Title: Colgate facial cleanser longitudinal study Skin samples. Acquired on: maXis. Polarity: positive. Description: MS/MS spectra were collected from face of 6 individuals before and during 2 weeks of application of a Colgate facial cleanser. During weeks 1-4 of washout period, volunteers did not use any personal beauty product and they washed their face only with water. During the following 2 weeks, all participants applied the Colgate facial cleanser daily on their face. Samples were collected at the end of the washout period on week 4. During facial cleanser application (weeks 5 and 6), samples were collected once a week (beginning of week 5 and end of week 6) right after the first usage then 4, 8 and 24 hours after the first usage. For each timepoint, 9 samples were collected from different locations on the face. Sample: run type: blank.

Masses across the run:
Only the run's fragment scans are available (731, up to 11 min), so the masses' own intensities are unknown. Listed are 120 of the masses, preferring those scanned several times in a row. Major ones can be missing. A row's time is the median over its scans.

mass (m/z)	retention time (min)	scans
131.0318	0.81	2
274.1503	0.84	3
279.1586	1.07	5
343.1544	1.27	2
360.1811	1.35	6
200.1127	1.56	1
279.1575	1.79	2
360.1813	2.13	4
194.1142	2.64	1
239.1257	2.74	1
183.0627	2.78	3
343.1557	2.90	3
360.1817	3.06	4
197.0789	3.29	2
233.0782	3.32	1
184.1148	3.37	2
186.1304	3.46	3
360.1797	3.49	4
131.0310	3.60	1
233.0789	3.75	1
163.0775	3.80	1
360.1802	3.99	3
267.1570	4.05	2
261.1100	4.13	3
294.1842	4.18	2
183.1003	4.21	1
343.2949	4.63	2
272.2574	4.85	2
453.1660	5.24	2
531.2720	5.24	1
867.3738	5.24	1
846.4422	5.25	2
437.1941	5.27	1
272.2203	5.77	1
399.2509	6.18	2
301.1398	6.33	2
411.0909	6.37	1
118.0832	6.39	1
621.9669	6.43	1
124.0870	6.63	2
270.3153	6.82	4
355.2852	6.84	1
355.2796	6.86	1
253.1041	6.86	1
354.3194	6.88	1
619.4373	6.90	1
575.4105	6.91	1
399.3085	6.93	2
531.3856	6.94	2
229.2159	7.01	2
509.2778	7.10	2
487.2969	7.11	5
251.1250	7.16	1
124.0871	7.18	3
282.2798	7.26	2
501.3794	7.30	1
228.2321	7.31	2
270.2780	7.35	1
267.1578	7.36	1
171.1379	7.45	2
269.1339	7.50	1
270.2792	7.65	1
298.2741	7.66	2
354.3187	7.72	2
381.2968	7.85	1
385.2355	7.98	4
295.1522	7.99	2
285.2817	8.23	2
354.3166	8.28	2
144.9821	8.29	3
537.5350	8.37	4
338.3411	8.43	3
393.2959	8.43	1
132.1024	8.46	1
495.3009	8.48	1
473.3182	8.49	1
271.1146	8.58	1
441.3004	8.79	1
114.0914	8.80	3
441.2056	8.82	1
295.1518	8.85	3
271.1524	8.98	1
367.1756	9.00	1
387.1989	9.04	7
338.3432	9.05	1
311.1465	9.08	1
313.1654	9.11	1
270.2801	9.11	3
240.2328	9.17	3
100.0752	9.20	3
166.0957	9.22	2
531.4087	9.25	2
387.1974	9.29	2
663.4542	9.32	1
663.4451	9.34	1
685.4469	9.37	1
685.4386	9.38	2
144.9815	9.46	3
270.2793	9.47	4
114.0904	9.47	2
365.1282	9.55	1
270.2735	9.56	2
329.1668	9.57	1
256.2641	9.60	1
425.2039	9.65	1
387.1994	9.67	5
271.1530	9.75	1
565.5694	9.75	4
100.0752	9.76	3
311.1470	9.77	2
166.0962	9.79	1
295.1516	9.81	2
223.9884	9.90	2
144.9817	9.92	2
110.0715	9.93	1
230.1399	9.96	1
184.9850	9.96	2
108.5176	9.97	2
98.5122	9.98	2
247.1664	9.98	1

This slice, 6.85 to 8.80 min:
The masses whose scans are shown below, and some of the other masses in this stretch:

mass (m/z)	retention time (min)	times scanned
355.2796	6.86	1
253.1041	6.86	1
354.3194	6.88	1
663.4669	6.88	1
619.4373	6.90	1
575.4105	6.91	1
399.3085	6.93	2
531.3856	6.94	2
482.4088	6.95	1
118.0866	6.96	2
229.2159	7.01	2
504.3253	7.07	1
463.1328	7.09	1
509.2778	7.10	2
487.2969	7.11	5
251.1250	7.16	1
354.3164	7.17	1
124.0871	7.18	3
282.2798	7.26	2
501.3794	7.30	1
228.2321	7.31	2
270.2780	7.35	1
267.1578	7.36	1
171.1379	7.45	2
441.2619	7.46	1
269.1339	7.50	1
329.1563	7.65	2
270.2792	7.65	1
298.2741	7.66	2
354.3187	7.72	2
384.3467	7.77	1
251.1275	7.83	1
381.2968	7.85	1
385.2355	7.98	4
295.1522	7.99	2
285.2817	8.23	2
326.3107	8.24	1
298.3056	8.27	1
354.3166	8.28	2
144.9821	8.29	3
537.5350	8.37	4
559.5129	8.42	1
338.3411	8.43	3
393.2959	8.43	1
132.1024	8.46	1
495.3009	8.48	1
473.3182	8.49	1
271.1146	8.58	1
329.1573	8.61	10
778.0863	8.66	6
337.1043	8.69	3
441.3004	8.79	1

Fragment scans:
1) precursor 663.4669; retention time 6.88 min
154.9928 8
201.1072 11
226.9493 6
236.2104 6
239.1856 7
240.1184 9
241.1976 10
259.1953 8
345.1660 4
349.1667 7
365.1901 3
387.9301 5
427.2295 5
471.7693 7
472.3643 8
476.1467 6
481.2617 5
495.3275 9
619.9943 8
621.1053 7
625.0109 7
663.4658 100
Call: Best ion formula, uncertain: C33H68NaO11+. This ion alone may not settle the call.

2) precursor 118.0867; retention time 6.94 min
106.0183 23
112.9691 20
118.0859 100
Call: The ion is C5H12NO2+. A better scan would help confirm this.

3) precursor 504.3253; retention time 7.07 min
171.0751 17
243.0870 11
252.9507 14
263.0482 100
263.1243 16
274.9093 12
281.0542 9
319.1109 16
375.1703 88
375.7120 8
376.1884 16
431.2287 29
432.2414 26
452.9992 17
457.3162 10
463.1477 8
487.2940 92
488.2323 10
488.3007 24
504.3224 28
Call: Best ion formula, uncertain: C29H47NO4P+.
Chance of each structure for C29H43O4P [M+NH4]+:
- CC(C)(C)c1cc2c(c(C(C)(C)C)c1)OP(=O)(O)Oc1c(cc(C(C)(C)C)cc1C(C)(C)C)C2 (0.47)
- something else (0.53)
Annotated peaks:
- m/z 319.1109 C17H20O4P+
- m/z 375.1703 C21H28O4P+
- m/z 487.2940 C29H44O4P+
- m/z 504.3224 C29H47NO4P+ (precursor)

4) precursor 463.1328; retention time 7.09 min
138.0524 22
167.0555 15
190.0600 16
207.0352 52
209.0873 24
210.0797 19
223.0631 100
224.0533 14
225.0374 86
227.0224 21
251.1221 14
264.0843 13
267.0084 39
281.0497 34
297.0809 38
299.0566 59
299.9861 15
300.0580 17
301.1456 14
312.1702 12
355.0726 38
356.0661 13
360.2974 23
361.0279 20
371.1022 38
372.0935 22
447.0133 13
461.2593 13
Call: No confident formula. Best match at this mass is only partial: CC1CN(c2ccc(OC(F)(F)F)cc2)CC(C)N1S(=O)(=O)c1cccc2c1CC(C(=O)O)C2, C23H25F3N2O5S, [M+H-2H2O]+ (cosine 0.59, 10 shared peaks).

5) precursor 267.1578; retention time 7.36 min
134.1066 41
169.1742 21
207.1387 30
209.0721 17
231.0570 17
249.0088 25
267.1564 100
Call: Best ion formula, uncertain: C13H24NaO4+. A better scan would help confirm this.

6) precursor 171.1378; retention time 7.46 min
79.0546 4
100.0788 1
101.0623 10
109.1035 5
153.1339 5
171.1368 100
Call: C10H19O2+; most likely C10H18O2 as [M+H]+. No structure assigned.

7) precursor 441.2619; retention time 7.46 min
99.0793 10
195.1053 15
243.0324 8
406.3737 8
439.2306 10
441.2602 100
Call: Best ion formula, uncertain: C27H37O5+.

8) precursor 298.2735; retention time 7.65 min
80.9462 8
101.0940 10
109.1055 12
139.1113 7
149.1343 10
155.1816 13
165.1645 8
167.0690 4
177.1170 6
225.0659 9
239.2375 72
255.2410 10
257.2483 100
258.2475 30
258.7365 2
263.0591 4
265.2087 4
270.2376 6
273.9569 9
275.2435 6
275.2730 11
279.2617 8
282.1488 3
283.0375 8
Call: Best ion formula, uncertain: C18H36NO2+. A better scan would help confirm this.
Annotated peaks:
- m/z 139.1113 C9H15O+
- m/z 165.1645 C12H21+
- m/z 239.2375 C16H31O+
- m/z 257.2483 C16H33O2+

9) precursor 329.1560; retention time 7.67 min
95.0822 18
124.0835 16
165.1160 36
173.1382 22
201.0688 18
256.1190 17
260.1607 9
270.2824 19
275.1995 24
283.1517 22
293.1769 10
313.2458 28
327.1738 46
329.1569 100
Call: Precursor loses CH2O2 to 283.1517. Small ions: 173.1382 C7H17N4O+. No confident formula. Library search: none.

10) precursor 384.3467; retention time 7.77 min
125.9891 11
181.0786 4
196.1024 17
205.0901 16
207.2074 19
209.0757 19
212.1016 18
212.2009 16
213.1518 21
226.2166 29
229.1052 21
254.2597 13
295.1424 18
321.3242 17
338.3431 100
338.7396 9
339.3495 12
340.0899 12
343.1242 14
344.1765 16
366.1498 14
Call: Tentatively 4-hydroxy-1-octadecylpyrrolidine-2-carboxylic acid, CCCCCCCCCCCCCCCCCCN1CC(O)CC1C(=O)O or a related isomer (C23H45NO3, [M+H]+).

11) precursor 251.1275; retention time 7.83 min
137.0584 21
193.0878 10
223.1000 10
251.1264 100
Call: The ion is C14H19O4+.
Annotated peaks:
- m/z 137.0584 C8H9O2+
- m/z 251.1264 C14H19O4+ (precursor)

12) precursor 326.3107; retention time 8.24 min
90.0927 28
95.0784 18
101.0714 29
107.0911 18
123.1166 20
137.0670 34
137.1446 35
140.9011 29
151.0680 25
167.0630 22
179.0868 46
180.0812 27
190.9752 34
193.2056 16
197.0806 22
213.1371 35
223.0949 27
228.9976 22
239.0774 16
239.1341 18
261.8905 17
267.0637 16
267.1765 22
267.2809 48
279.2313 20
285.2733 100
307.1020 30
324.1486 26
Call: Small ions: 123.1166 C9H15+, 101.0714 C4H9N2O+. No confident formula. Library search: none.

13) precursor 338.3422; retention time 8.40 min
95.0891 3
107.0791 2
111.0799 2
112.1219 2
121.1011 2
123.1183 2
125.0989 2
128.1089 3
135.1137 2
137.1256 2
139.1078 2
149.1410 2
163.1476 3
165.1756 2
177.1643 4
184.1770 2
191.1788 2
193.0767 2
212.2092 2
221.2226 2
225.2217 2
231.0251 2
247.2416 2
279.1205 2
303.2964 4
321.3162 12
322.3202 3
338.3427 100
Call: Probably FA 22:1 amide, C22H43NO, as [M+H]+.

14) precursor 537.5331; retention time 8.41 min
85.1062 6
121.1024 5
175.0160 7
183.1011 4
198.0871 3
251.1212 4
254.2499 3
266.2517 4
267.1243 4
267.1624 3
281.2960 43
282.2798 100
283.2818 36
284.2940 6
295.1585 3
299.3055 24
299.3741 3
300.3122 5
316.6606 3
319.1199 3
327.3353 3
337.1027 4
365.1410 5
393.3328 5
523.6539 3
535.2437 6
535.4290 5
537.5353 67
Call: Tentatively N-[2-(hexadecanoylamino)ethyl]hexadecanamide, CCCCCCCCCCCCCCCC(=O)NCCNC(=O)CCCCCCCCCCCCCCC or a related isomer (C34H68N2O2, [M+H]+). A better scan would help confirm this.
Annotated peaks:
- m/z 281.2960 C18H37N2+
- m/z 282.2798 C18H36NO+
- m/z 284.2940 C18H38NO+
- m/z 299.3055 C18H39N2O+
- m/z 537.5353 C34H69N2O2+ (precursor)

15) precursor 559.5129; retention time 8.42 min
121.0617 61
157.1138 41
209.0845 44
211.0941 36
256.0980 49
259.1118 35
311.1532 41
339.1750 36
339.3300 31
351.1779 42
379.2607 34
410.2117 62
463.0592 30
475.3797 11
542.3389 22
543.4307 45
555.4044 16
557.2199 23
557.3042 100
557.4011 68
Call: Elutes with scan 14, and together they fit one molecule, C34H68N2O2, as [M+H]+ there and [M+Na]+ here. The ion is then C34H68N2NaO2+.

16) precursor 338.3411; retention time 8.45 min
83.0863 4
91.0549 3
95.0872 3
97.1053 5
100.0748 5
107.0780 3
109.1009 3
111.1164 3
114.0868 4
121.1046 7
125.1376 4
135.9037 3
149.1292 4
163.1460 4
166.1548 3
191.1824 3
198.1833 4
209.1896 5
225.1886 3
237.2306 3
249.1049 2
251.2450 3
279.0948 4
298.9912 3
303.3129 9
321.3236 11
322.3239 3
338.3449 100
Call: Small ions: 111.1164 C8H15+, 109.1009 C8H13+, 91.0549 C7H7+, 83.0863 C6H11+. No confident formula. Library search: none.

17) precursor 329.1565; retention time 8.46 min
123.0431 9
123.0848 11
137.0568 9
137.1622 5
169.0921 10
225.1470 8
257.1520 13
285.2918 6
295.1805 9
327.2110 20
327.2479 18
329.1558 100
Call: Best ion formula, uncertain: C15H22N4NaO3+.

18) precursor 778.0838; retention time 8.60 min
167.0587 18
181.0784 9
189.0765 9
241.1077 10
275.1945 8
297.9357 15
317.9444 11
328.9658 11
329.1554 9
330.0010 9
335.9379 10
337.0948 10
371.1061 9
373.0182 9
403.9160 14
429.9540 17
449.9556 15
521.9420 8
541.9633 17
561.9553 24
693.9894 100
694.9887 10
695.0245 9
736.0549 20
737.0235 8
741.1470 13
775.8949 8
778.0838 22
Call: No confident formula. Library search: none.

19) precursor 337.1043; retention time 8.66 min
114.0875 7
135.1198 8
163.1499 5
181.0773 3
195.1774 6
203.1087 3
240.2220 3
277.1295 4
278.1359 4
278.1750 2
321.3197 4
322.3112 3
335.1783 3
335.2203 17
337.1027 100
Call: Best ion formula, uncertain: C18H18NaO5+. A better scan would help confirm this.

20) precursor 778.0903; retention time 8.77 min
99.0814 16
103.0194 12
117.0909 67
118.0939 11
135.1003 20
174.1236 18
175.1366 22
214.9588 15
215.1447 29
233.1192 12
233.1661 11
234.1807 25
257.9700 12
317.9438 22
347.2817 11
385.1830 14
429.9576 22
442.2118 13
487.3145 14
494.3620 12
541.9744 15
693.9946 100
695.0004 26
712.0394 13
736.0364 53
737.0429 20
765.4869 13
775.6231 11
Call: Small ions: 135.1003 C6H15O3+, 99.0814 C6H11O+. No confident formula. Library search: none.

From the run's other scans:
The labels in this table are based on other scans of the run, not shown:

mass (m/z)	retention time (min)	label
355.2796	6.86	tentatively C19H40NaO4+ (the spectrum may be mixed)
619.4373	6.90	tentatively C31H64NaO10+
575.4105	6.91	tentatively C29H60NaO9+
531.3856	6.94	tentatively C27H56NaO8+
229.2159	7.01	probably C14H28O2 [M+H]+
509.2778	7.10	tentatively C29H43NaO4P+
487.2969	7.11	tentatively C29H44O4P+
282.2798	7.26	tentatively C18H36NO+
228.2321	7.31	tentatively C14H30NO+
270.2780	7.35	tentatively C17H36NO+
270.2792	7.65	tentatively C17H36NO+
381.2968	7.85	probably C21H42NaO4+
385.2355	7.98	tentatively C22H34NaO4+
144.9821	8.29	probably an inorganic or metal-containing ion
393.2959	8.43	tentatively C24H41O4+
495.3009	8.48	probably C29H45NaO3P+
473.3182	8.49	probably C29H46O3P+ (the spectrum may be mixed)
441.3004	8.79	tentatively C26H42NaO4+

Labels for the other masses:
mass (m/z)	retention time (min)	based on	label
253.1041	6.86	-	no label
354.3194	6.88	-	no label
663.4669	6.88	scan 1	tentatively C33H68NaO11+
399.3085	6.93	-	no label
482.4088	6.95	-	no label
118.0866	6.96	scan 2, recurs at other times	probably C5H12NO2+ (perhaps background, or a peak's tail)
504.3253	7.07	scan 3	tentatively C29H47NO4P+
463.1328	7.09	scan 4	no label
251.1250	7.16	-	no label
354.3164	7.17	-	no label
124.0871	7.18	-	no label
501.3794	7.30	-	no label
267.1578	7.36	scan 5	tentatively C13H24NaO4+
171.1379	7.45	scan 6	probably C10H18O2 [M+H]+
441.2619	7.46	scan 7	tentatively C27H37O5+
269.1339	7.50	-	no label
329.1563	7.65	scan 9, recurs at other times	no label (perhaps background, or a peak's tail)
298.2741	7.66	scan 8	tentatively C18H36NO2+
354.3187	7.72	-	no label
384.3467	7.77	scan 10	tentatively 4-hydroxy-1-octadecylpyrrolidine-2-carboxylic acid or an isomer, C23H45NO3 [M+H]+
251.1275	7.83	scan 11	C14H19O4+
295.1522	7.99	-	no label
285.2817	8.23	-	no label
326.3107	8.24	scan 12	no label
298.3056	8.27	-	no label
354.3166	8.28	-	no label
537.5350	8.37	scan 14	tentatively N-[2-(hexadecanoylamino)ethyl]hexadecanamide or an isomer, C34H68N2O2 [M+H]+, usually a lab contaminant
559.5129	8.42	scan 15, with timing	probably [M+Na]+ of the molecule that gives 537.5350 (tentatively N-[2-(hexadecanoylamino)ethyl]hexadecanamide or an isomer), usually a lab contaminant
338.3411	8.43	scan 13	likely FA 22:1 amide, C22H43NO [M+H]+, usually a lab contaminant
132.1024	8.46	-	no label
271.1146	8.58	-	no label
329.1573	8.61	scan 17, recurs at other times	tentatively C15H22N4NaO3+ (perhaps background, or a peak's tail)
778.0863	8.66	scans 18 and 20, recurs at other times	no label (perhaps background, or a peak's tail)
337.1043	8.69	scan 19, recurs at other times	tentatively C18H18NaO5+ (perhaps background, or a peak's tail)

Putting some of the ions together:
- At 8.37 min, 2 masses probably come from one molecule, tentatively N-[2-(hexadecanoylamino)ethyl]hexadecanamide or an isomer (C34H68N2O2), usually a lab contaminant: 537.5350 [M+H]+ and 559.5129 [M+Na]+.